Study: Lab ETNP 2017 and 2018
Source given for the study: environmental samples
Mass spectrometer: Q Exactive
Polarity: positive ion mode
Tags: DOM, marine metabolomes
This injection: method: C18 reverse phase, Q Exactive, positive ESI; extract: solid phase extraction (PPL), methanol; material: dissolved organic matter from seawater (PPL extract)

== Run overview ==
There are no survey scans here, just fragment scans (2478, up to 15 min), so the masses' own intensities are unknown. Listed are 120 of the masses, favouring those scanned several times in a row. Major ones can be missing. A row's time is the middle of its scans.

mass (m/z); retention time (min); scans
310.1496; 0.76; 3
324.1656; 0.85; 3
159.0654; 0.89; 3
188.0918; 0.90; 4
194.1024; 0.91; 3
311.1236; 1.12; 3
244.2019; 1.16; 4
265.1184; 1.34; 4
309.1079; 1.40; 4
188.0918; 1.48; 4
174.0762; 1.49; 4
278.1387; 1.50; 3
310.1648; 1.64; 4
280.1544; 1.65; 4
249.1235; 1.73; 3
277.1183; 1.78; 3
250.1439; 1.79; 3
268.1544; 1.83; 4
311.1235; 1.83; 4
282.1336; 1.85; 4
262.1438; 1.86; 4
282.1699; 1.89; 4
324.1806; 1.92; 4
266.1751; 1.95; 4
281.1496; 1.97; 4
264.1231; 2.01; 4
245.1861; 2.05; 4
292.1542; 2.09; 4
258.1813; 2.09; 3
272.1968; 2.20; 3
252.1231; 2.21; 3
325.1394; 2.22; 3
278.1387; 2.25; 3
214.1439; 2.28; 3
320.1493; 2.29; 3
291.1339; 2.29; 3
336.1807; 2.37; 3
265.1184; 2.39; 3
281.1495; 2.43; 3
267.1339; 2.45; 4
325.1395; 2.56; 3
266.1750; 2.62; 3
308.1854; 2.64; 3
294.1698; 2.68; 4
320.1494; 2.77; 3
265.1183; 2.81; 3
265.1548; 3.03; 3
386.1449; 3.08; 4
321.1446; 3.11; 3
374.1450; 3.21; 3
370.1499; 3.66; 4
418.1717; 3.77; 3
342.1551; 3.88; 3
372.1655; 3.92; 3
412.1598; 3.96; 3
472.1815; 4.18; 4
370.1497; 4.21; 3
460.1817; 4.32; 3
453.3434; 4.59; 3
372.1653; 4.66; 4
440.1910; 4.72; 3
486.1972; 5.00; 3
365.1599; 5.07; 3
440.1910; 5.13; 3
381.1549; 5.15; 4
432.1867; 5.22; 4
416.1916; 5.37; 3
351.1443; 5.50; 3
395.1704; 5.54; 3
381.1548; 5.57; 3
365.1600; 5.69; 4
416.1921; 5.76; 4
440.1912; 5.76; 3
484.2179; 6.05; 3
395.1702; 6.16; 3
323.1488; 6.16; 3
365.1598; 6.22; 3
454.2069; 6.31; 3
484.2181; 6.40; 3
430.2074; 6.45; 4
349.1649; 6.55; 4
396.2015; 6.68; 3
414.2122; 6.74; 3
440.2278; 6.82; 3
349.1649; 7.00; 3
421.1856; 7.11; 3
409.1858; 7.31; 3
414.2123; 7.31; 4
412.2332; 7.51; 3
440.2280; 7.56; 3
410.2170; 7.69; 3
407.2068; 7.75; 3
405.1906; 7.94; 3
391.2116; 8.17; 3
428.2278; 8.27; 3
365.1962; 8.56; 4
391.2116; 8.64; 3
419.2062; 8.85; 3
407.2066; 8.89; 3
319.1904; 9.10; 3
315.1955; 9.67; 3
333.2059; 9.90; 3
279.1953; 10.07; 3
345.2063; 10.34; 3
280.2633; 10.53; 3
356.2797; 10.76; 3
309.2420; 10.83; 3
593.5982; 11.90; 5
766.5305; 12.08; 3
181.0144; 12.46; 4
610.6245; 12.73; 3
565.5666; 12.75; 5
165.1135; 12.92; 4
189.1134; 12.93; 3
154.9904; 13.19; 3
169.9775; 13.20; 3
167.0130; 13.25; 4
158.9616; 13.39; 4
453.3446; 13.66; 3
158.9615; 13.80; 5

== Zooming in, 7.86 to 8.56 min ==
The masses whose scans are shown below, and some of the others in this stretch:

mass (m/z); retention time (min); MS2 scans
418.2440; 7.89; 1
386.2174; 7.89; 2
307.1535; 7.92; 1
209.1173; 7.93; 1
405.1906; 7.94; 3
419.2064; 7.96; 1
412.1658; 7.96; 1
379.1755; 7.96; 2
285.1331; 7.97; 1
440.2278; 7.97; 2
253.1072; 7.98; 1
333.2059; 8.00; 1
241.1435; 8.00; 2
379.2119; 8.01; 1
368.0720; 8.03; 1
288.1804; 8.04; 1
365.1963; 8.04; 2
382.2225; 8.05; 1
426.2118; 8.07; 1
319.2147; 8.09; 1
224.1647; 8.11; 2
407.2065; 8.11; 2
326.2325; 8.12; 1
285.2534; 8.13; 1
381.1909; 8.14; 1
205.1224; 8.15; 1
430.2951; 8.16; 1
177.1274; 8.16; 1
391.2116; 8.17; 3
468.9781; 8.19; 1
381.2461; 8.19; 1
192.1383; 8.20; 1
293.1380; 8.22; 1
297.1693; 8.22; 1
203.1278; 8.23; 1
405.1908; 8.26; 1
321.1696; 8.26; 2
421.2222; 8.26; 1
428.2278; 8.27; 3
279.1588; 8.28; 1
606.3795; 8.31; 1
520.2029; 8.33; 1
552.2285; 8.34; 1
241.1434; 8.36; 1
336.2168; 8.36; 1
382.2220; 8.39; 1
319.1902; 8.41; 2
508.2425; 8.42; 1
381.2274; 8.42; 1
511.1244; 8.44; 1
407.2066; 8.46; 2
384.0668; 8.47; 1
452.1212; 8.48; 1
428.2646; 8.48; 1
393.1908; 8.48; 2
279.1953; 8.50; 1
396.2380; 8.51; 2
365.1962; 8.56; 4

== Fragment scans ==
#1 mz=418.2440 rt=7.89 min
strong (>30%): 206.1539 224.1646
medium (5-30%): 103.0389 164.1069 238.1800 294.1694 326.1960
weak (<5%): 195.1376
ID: Ion formula probably C20H36NO8+. Confidence 0.74.
Peak formulas, by exact mass:
  m/z 103.0389 C4H7O3+
  m/z 164.1069 C10H14NO+
  m/z 195.1376 C12H19O2+
  m/z 206.1539 C13H20NO+
  m/z 224.1646 C13H22NO2+
  m/z 238.1800 C14H24NO2+
  m/z 326.1960 C17H28NO5+

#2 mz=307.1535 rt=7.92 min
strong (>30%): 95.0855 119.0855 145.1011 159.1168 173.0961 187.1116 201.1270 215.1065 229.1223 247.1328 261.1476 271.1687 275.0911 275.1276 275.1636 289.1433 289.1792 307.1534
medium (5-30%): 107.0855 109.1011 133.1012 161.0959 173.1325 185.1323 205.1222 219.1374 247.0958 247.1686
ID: Composition C17H23O5+; not identified further. Confidence 1.00.
Peak formulas, by exact mass:
  m/z 95.0855 C7H11+
  m/z 107.0855 C8H11+
  m/z 109.1011 C8H13+
  m/z 119.0855 C9H11+
  m/z 133.1012 C10H13+
  m/z 145.1011 C11H13+
  m/z 159.1168 C12H15+
  m/z 161.0959 C11H13O+
  m/z 173.0961 C12H13O+
  m/z 173.1325 C13H17+
  m/z 185.1323 C14H17+
  m/z 187.1116 C13H15O+
  m/z 201.1270 C14H17O+
  m/z 205.1222 C13H17O2+
  m/z 215.1065 C14H15O2+
  m/z 219.1374 C14H19O2+
  m/z 229.1223 C15H17O2+
  m/z 247.0958 C14H15O4+
  m/z 247.1328 C15H19O3+
  m/z 261.1476 C16H21O3+
  m/z 275.1276 C16H19O4+
  m/z 289.1433 C17H21O4+
  m/z 307.1534 C17H23O5+ precursor

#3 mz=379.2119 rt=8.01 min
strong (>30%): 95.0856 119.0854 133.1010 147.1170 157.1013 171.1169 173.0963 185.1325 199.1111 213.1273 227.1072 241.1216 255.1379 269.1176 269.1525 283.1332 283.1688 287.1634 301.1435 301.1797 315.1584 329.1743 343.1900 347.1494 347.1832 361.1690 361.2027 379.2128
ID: C21H31O6+; most likely C21H30O6 as [M+H]+. No structure assigned. Confidence 0.82.
Peak formulas, by exact mass:
  m/z 95.0856 C7H11+
  m/z 119.0854 C9H11+
  m/z 133.1010 C10H13+
  m/z 147.1170 C11H15+
  m/z 157.1013 C12H13+
  m/z 171.1169 C13H15+
  m/z 173.0963 C12H13O+
  m/z 185.1325 C14H17+
  m/z 199.1111 C14H15O+
  m/z 213.1273 C15H17O+
  m/z 269.1525 C18H21O2+
  m/z 283.1332 C18H19O3+
  m/z 283.1688 C19H23O2+
  m/z 287.1634 C18H23O3+
  m/z 301.1435 C18H21O4+
  m/z 301.1797 C19H25O3+
  m/z 315.1584 C19H23O4+
  m/z 329.1743 C20H25O4+
  m/z 343.1900 C21H27O4+
  m/z 361.2027 C21H29O5+
  m/z 379.2128 C21H31O6+ precursor

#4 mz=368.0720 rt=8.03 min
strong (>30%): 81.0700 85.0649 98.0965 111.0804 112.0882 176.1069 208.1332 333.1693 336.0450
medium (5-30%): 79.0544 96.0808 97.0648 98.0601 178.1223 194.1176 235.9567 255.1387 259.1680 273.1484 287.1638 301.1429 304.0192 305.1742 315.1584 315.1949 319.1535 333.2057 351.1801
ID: Neutral losses: CH4O to 336.0450. By mass alone: 111.0804 C7H11O+, 98.0965 C6H12N+, 98.0601 C5H8NO+, 97.0648 C6H9O+, 96.0808 C6H10N+, 85.0649 C5H9O+, 81.0700 C6H9+, 79.0544 C6H7+.

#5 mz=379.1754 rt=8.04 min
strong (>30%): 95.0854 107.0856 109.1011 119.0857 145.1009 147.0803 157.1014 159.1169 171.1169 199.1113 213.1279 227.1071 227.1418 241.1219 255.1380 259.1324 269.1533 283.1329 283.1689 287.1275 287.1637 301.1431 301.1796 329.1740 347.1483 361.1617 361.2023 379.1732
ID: C20H27O7+; most likely C20H26O7 as [M+H]+. No structure assigned. Confidence 0.83.
Peak formulas, by exact mass:
  m/z 95.0854 C7H11+
  m/z 107.0856 C8H11+
  m/z 109.1011 C8H13+
  m/z 119.0857 C9H11+
  m/z 145.1009 C11H13+
  m/z 147.0803 C10H11O+
  m/z 157.1014 C12H13+
  m/z 159.1169 C12H15+
  m/z 171.1169 C13H15+
  m/z 199.1113 C14H15O+
  m/z 213.1279 C15H17O+
  m/z 227.1071 C15H15O2+
  m/z 241.1219 C16H17O2+
  m/z 255.1380 C17H19O2+
  m/z 259.1324 C16H19O3+
  m/z 269.1533 C18H21O2+
  m/z 283.1329 C18H19O3+
  m/z 283.1689 C19H23O2+
  m/z 287.1275 C17H19O4+
  m/z 287.1637 C18H23O3+
  m/z 301.1431 C18H21O4+
  m/z 301.1796 C19H25O3+
  m/z 347.1483 C19H23O6+
  m/z 379.1732 C20H27O7+ precursor

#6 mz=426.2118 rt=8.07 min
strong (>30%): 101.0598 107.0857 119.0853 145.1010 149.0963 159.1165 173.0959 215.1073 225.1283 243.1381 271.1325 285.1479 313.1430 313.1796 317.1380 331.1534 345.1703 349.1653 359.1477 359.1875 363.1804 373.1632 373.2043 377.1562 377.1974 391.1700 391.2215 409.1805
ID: C21H32NO8+; most likely C21H28O8 as [M+NH4]+. No structure assigned. Confidence 0.94.
Peak formulas, by exact mass:
  m/z 101.0598 C5H9O2+
  m/z 107.0857 C8H11+
  m/z 119.0853 C9H11+
  m/z 145.1010 C11H13+
  m/z 149.0963 C10H13O+
  m/z 159.1165 C12H15+
  m/z 173.0959 C12H13O+
  m/z 215.1073 C14H15O2+
  m/z 225.1283 C16H17O+
  m/z 243.1381 C16H19O2+
  m/z 285.1479 C18H21O3+
  m/z 313.1430 C19H21O4+
  m/z 313.1796 C20H25O3+
  m/z 317.1380 C18H21O5+
  m/z 331.1534 C19H23O5+
  m/z 345.1703 C20H25O5+
  m/z 349.1653 C19H25O6+
  m/z 359.1477 C20H23O6+
  m/z 363.1804 C20H27O6+
  m/z 373.1632 C21H25O6+

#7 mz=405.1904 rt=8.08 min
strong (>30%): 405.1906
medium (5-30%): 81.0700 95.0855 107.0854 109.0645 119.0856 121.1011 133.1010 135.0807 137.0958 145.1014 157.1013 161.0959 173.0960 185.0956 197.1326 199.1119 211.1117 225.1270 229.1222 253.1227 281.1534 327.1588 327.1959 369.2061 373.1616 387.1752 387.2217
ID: C22H29O7+; most likely C22H28O7 as [M+H]+. No structure assigned. Confidence 0.82.
Peak formulas, by exact mass:
  m/z 81.0700 C6H9+
  m/z 95.0855 C7H11+
  m/z 107.0854 C8H11+
  m/z 109.0645 C7H9O+
  m/z 119.0856 C9H11+
  m/z 121.1011 C9H13+
  m/z 133.1010 C10H13+
  m/z 135.0807 C9H11O+
  m/z 137.0958 C9H13O+
  m/z 145.1014 C11H13+
  m/z 157.1013 C12H13+
  m/z 161.0959 C11H13O+
  m/z 173.0960 C12H13O+
  m/z 185.0956 C13H13O+
  m/z 197.1326 C15H17+
  m/z 199.1119 C14H15O+
  m/z 211.1117 C15H15O+
  m/z 225.1270 C16H17O+
  m/z 229.1222 C15H17O2+
  m/z 253.1227 C17H17O2+
  m/z 281.1534 C19H21O2+
  m/z 327.1588 C20H23O4+
  m/z 327.1959 C21H27O3+
  m/z 405.1906 C22H29O7+ precursor

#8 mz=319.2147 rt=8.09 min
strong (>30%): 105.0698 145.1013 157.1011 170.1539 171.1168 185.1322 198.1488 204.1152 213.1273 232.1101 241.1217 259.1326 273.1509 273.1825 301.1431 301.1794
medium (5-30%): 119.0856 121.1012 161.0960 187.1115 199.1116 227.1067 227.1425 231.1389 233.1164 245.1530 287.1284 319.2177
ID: By mass alone: 171.1168 C13H15+, 170.1539 C10H20NO+, 157.1011 C12H13+, 145.1013 C11H13+, 121.1012 C9H13+, 119.0856 C9H11+, 105.0698 C8H9+.

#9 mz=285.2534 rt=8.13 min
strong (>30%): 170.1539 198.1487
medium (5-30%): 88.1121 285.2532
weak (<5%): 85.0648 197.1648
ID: Tentatively N,N'-dipentylhexanediamide, CCCCCNC(=O)CCCCC(=O)NCCCCC (C16H32N2O2, [M+H]+). Confidence 0.59.
Ranked candidates for C16H32N2O2 [M+H]+:
  N,N'-dipentylhexanediamide, CCCCCNC(=O)CCCCC(=O)NCCCCC, p=59%
  N,N'-bis(3-methylbutyl)hexanediamide, CC(C)CCNC(=O)CCCCC(=O)NCCC(C)C, p=6%
  none of these, p=35%
Peak formulas, by exact mass:
  m/z 88.1121 C5H14N+
  m/z 170.1539 C10H20NO+
  m/z 197.1648 C11H21N2O+
  m/z 198.1487 C11H20NO2+
  m/z 285.2532 C16H33N2O2+ precursor

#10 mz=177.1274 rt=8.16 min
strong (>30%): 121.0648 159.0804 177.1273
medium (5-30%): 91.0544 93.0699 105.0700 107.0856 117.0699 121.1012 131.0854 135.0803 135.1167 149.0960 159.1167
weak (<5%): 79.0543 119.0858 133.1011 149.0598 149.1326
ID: Composition C12H17O+; not identified further. Confidence 1.00.
Peak formulas, by exact mass:
  m/z 79.0543 C6H7+
  m/z 91.0544 C7H7+
  m/z 93.0699 C7H9+
  m/z 105.0700 C8H9+
  m/z 107.0856 C8H11+
  m/z 117.0699 C9H9+
  m/z 119.0858 C9H11+
  m/z 121.0648 C8H9O+
  m/z 121.1012 C9H13+
  m/z 131.0854 C10H11+
  m/z 133.1011 C10H13+
  m/z 135.0803 C9H11O+
  m/z 135.1167 C10H15+
  m/z 149.0960 C10H13O+
  m/z 149.1326 C11H17+
  m/z 159.1167 C12H15+
  m/z 177.1273 C12H17O+ precursor

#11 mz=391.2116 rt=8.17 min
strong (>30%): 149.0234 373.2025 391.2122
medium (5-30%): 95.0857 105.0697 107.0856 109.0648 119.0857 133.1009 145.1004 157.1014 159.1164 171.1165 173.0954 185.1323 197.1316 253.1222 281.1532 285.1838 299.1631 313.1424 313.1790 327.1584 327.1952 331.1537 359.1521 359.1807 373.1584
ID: C22H31O6+; most likely C22H30O6 as [M+H]+. No structure assigned. Confidence 0.89.
Ranked candidates for C22H30O6 [M+H]+:
  Neoquassin, COC1=CC(C)C2CC3OC(O)CC4C(C)=C(OC)C(=O)C(C2(C)C1=O)C34C, p=37%
  CCOC1OC(=O)C23CCC(C)C(C)(CCC4=CC(=O)OC4)C2CCC2OC213, p=4%
  C=C1C(=O)C23CC1CCC2C12C(O)OC(OCC)C1C(C)(C)CCC2OC3=O, p=3%
  none of these, p=56%
Peak formulas, by exact mass:
  m/z 95.0857 C7H11+
  m/z 105.0697 C8H9+
  m/z 107.0856 C8H11+
  m/z 109.0648 C7H9O+
  m/z 119.0857 C9H11+
  m/z 133.1009 C10H13+
  m/z 145.1004 C11H13+
  m/z 149.0234 C8H5O3+
  m/z 157.1014 C12H13+
  m/z 159.1164 C12H15+
  m/z 171.1165 C13H15+
  m/z 173.0954 C12H13O+
  m/z 185.1323 C14H17+
  m/z 197.1316 C15H17+
  m/z 281.1532 C19H21O2+
  m/z 285.1838 C19H25O2+
  m/z 299.1631 C19H23O3+
  m/z 313.1424 C19H21O4+
  m/z 313.1790 C20H25O3+
  m/z 327.1584 C20H23O4+
  m/z 327.1952 C21H27O3+
  m/z 331.1537 C19H23O5+
  m/z 373.2025 C22H29O5+
  m/z 391.2122 C22H31O6+ precursor

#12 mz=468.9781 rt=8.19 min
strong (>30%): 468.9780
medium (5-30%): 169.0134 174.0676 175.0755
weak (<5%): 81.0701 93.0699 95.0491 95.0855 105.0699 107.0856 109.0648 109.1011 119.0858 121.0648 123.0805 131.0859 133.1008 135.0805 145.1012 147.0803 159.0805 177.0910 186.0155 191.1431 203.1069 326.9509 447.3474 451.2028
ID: By mass alone: 145.1012 C11H13+, 135.0805 C9H11O+, 133.1008 C10H13+, 131.0859 C10H11+, 123.0805 C8H11O+, 121.0648 C8H9O+, 119.0858 C9H11+, 109.1011 C8H13+, 109.0648 C7H9O+, 107.0856 C8H11+, 105.0699 C8H9+, 95.0855 C7H11+, 95.0491 C6H7O+, 93.0699 C7H9+, 81.0701 C6H9+.

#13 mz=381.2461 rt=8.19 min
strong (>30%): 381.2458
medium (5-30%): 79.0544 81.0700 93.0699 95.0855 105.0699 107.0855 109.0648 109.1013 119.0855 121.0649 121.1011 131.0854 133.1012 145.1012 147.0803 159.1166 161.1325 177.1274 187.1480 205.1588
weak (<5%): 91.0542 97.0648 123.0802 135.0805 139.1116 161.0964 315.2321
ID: Formula candidates: C22H37O3S+ 0.50. Assuming C22H37O3S+: fragment formulas: 315.2321 C21H31O2+, 205.1588 C14H21O+, 187.1480 C14H19+, 177.1274 C12H17O+, 161.1325 C12H17+, 161.0964 C11H13O+, 159.1166 C12H15+, 147.0803 C10H11O+, 145.1012 C11H13+, 139.1116 C9H15O+, 135.0805 C9H11O+, 133.1012 C10H13+, 131.0854 C10H11+, 123.0802 C8H11O+, 121.1011 C9H13+, 121.0649 C8H9O+, 119.0855 C9H11+, 109.1013 C8H13+, 109.0648 C7H9O+, 107.0855 C8H11+, 105.0699 C8H9+, 97.0648 C6H9O+, 95.0855 C7H11+, 93.0699 C7H9+, 91.0542 C7H7+, 81.0700 C6H9+, 79.0544 C6H7+.

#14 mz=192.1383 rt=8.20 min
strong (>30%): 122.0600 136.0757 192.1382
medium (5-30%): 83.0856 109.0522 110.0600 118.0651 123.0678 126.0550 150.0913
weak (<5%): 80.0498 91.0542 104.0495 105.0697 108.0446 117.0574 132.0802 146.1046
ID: C12H18NO+; most likely C12H17NO as [M+H]+. No structure assigned. Confidence 0.88.
Peak formulas, by exact mass:
  m/z 80.0498 C5H6N+
  m/z 83.0856 C6H11+
  m/z 91.0542 C7H7+
  m/z 104.0495 C7H6N+
  m/z 108.0446 C6H6NO+
  m/z 109.0522 C6H7NO+•
  m/z 110.0600 C6H8NO+
  m/z 118.0651 C8H8N+
  m/z 122.0600 C7H8NO+
  m/z 123.0678 C7H9NO+•
  m/z 136.0757 C8H10NO+
  m/z 150.0913 C9H12NO+
  m/z 192.1382 C12H18NO+ precursor

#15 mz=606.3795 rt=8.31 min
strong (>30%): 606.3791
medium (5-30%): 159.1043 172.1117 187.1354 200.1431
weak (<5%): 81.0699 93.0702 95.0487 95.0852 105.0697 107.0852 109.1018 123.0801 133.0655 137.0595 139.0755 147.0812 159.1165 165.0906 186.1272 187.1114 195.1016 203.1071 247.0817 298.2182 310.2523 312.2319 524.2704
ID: Formula candidates: C37H52NO6+ 0.62. Assuming C37H52NO6+: peaks explained: 312.2319 C21H30NO+, 310.2523 C22H32N+, 203.1071 C13H15O2+, 200.1431 C14H18N+, 195.1016 C11H15O3+, 187.1114 C13H15O+, 186.1272 C13H16N+, 172.1117 C12H14N+, 165.0906 C10H13O2+, 159.1165 C12H15+, 147.0812 C10H11O+, 139.0755 C8H11O2+, 137.0595 C8H9O2+, 133.0655 C9H9O+, 123.0801 C8H11O+, 109.1018 C8H13+, 107.0852 C8H11+, 105.0697 C8H9+, 95.0852 C7H11+, 95.0487 C6H7O+, 93.0702 C7H9+, 81.0699 C6H9+.

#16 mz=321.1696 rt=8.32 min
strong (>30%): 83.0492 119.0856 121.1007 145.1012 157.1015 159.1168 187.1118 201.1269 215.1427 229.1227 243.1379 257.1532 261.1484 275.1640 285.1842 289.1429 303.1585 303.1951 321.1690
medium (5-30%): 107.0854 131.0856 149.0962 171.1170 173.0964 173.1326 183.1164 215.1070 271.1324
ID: C18H25O5+; most likely C18H24O5 as [M+H]+. No structure assigned. Confidence 0.87.
Peak formulas, by exact mass:
  m/z 83.0492 C5H7O+
  m/z 107.0854 C8H11+
  m/z 119.0856 C9H11+
  m/z 121.1007 C9H13+
  m/z 131.0856 C10H11+
  m/z 145.1012 C11H13+
  m/z 149.0962 C10H13O+
  m/z 157.1015 C12H13+
  m/z 159.1168 C12H15+
  m/z 171.1170 C13H15+
  m/z 173.0964 C12H13O+
  m/z 173.1326 C13H17+
  m/z 183.1164 C14H15+
  m/z 187.1118 C13H15O+
  m/z 201.1269 C14H17O+
  m/z 215.1070 C14H15O2+
  m/z 215.1427 C15H19O+
  m/z 229.1227 C15H17O2+
  m/z 243.1379 C16H19O2+
  m/z 257.1532 C17H21O2+
  m/z 261.1484 C16H21O3+
  m/z 271.1324 C17H19O3+
  m/z 275.1640 C17H23O3+
  m/z 289.1429 C17H21O4+
  m/z 303.1585 C18H23O4+
  m/z 321.1690 C18H25O5+ precursor

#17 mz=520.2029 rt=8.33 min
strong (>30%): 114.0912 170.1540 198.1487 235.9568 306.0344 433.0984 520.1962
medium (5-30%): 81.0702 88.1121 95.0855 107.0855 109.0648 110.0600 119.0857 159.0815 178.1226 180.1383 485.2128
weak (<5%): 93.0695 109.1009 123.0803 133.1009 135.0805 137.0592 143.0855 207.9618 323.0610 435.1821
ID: By mass alone: 170.1540 C10H20NO+, 119.0857 C9H11+, 114.0912 C6H12NO+, 110.0600 C6H8NO+, 109.0648 C7H9O+, 107.0855 C8H11+, 95.0855 C7H11+, 88.1121 C5H14N+, 81.0702 C6H9+.

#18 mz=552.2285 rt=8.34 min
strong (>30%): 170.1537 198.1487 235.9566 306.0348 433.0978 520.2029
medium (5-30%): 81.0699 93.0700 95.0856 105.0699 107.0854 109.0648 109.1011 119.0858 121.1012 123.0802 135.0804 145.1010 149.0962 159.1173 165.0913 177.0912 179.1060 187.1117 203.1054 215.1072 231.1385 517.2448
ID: Neutral losses: CH4O to 520.2029. By mass alone: 159.1173 C12H15+, 149.0962 C10H13O+, 145.1010 C11H13+, 135.0804 C9H11O+, 121.1012 C9H13+, 119.0858 C9H11+, 109.1011 C8H13+, 109.0648 C7H9O+, 107.0854 C8H11+, 105.0699 C8H9+, 95.0856 C7H11+, 93.0700 C7H9+, 81.0699 C6H9+.

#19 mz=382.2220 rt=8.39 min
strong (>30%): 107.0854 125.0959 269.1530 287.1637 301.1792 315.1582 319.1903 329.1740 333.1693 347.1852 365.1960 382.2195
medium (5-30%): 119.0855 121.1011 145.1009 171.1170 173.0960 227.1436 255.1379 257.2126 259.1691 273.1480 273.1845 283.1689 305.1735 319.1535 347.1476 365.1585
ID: Formula candidates: C20H32NO6+ 0.90. If right, neutral C20H28O6, [M+NH4]+. Assuming C20H32NO6+: fragment formulas: 365.1960 C20H29O6+, 347.1852 C20H27O5+, 333.1693 C19H25O5+, 329.1740 C20H25O4+, 319.1903 C19H27O4+, 319.1535 C18H23O5+, 315.1582 C19H23O4+, 305.1735 C18H25O4+, 301.1792 C19H25O3+, 287.1637 C18H23O3+, 283.1689 C19H23O2+, 273.1845 C18H25O2+, 273.1480 C17H21O3+, 269.1530 C18H21O2+, 259.1691 C17H23O2+, 255.1379 C17H19O2+, 173.0960 C12H13O+, 171.1170 C13H15+, 145.1009 C11H13+, 125.0959 C8H13O+, 121.1011 C9H13+, 119.0855 C9H11+, 107.0854 C8H11+. Neutral losses: NH3 to 365.1960, H2O + NH3 to 347.1852.

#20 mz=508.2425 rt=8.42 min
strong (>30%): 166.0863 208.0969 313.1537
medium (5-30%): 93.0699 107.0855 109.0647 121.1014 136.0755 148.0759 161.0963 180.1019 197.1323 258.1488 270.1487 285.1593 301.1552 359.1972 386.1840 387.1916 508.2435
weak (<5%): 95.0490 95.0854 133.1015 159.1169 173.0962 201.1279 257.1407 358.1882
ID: By mass alone: 121.1014 C9H13+, 109.0647 C7H9O+, 107.0855 C8H11+, 93.0699 C7H9+.

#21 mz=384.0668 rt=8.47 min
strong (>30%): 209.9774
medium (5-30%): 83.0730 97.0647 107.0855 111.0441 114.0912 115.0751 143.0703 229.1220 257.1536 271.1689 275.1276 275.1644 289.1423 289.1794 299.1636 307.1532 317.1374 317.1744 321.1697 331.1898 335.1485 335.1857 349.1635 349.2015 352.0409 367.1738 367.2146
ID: By mass alone: 143.0703 C7H11O3+, 111.0441 C6H7O2+, 107.0855 C8H11+, 97.0647 C6H9O+.

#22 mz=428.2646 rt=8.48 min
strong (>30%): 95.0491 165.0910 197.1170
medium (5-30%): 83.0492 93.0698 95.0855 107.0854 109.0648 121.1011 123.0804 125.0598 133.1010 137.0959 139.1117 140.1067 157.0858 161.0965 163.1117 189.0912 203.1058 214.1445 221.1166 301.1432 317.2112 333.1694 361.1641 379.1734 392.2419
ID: C22H38NO7+; most likely C22H37NO7 as [M+H]+. No structure assigned. Confidence 0.85.
Peak formulas, by exact mass:
  m/z 83.0492 C5H7O+
  m/z 93.0698 C7H9+
  m/z 95.0491 C6H7O+
  m/z 95.0855 C7H11+
  m/z 107.0854 C8H11+
  m/z 109.0648 C7H9O+
  m/z 121.1011 C9H13+
  m/z 123.0804 C8H11O+
  m/z 125.0598 C7H9O2+
  m/z 133.1010 C10H13+
  m/z 137.0959 C9H13O+
  m/z 139.1117 C9H15O+
  m/z 140.1067 C8H14NO+
  m/z 157.0858 C8H13O3+
  m/z 161.0965 C11H13O+
  m/z 163.1117 C11H15O+
  m/z 165.0910 C10H13O2+
  m/z 189.0912 C12H13O2+
  m/z 197.1170 C11H17O3+
  m/z 203.1058 C13H15O2+
  m/z 214.1445 C11H20NO3+
  m/z 221.1166 C13H17O3+
  m/z 317.2112 C20H29O3+
  m/z 333.1694 C19H25O5+
  m/z 392.2419 C22H34NO5+

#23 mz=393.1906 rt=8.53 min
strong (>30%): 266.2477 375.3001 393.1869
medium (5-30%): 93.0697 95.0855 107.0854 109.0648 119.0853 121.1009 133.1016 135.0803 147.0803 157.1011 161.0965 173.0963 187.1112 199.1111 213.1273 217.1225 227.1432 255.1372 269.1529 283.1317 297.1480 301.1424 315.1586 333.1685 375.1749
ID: Ion formula probably C21H29O7+. Confidence 0.52.
Peak formulas, by exact mass:
  m/z 93.0697 C7H9+
  m/z 95.0855 C7H11+
  m/z 107.0854 C8H11+
  m/z 109.0648 C7H9O+
  m/z 119.0853 C9H11+
  m/z 121.1009 C9H13+
  m/z 133.1016 C10H13+
  m/z 135.0803 C9H11O+
  m/z 147.0803 C10H11O+
  m/z 157.1011 C12H13+
  m/z 161.0965 C11H13O+
  m/z 173.0963 C12H13O+
  m/z 187.1112 C13H15O+
  m/z 199.1111 C14H15O+
  m/z 213.1273 C15H17O+
  m/z 217.1225 C14H17O2+
  m/z 227.1432 C16H19O+
  m/z 255.1372 C17H19O2+
  m/z 269.1529 C18H21O2+
  m/z 283.1317 C18H19O3+
  m/z 297.1480 C19H21O3+
  m/z 301.1424 C18H21O4+
  m/z 315.1586 C19H23O4+
  m/z 333.1685 C19H25O5+
  m/z 393.1869 C21H29O7+ precursor

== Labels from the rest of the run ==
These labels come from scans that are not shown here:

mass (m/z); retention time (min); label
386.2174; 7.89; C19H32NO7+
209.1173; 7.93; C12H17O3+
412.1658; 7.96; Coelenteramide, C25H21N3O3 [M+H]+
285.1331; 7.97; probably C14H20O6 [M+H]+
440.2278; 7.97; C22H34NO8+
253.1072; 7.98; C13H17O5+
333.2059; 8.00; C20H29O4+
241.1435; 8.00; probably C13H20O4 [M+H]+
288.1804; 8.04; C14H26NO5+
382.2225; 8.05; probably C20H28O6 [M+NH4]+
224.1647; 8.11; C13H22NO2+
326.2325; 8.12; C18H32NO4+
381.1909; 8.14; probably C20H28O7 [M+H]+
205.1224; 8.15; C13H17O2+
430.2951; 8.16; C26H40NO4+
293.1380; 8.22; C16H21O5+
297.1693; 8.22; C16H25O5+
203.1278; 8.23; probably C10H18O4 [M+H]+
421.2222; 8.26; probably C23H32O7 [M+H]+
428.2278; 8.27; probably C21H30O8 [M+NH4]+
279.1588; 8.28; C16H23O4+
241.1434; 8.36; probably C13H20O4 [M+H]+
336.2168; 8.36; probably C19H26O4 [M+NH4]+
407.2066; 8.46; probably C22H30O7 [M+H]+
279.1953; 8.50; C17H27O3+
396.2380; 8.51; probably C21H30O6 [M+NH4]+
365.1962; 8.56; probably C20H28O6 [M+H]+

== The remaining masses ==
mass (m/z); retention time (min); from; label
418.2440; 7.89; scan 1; tentatively C20H36NO8+
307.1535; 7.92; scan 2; C17H23O5+
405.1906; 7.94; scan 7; probably C22H28O7 [M+H]+
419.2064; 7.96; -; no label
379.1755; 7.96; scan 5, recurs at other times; probably C20H26O7 [M+H]+ (perhaps background, or a peak's tail)
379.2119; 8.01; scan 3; probably C21H30O6 [M+H]+
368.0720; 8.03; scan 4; no label
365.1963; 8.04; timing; probably [M+H]+ of the molecule that gives 382.2225 (C20H28O6)
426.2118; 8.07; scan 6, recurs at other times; probably C21H28O8 [M+NH4]+ (perhaps background, or a peak's tail)
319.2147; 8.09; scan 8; no label
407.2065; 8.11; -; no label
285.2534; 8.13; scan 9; tentatively N,N'-dipentylhexanediamide, C16H32N2O2 [M+H]+, usually a lab contaminant
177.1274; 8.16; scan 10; C12H17O+
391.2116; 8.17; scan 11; probably C22H30O6 [M+H]+
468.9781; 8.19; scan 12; no label
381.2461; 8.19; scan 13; no label
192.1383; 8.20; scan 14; probably C12H17NO [M+H]+
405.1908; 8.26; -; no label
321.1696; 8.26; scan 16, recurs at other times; probably C18H24O5 [M+H]+ (perhaps background, or a peak's tail)
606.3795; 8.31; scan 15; no label
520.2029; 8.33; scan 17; no label
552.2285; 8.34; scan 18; no label
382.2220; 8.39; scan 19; no label
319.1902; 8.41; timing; probably [M+H]+ of the molecule that gives 336.2168 (C19H26O4)
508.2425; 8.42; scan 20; no label
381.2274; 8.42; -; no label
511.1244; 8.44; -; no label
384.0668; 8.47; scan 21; no label
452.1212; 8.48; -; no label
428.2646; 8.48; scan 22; probably C22H37NO7 [M+H]+
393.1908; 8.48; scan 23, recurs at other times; tentatively C21H29O7+ (perhaps background, or a peak's tail)

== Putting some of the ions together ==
- At 8.05 min, 2 masses probably come from one molecule, C20H28O6: 382.2225 [M+NH4]+ and 365.1963 [M+H]+.
- At 8.36 min, 2 masses probably come from one molecule, C19H26O4: 336.2168 [M+NH4]+ and 319.1902 [M+H]+.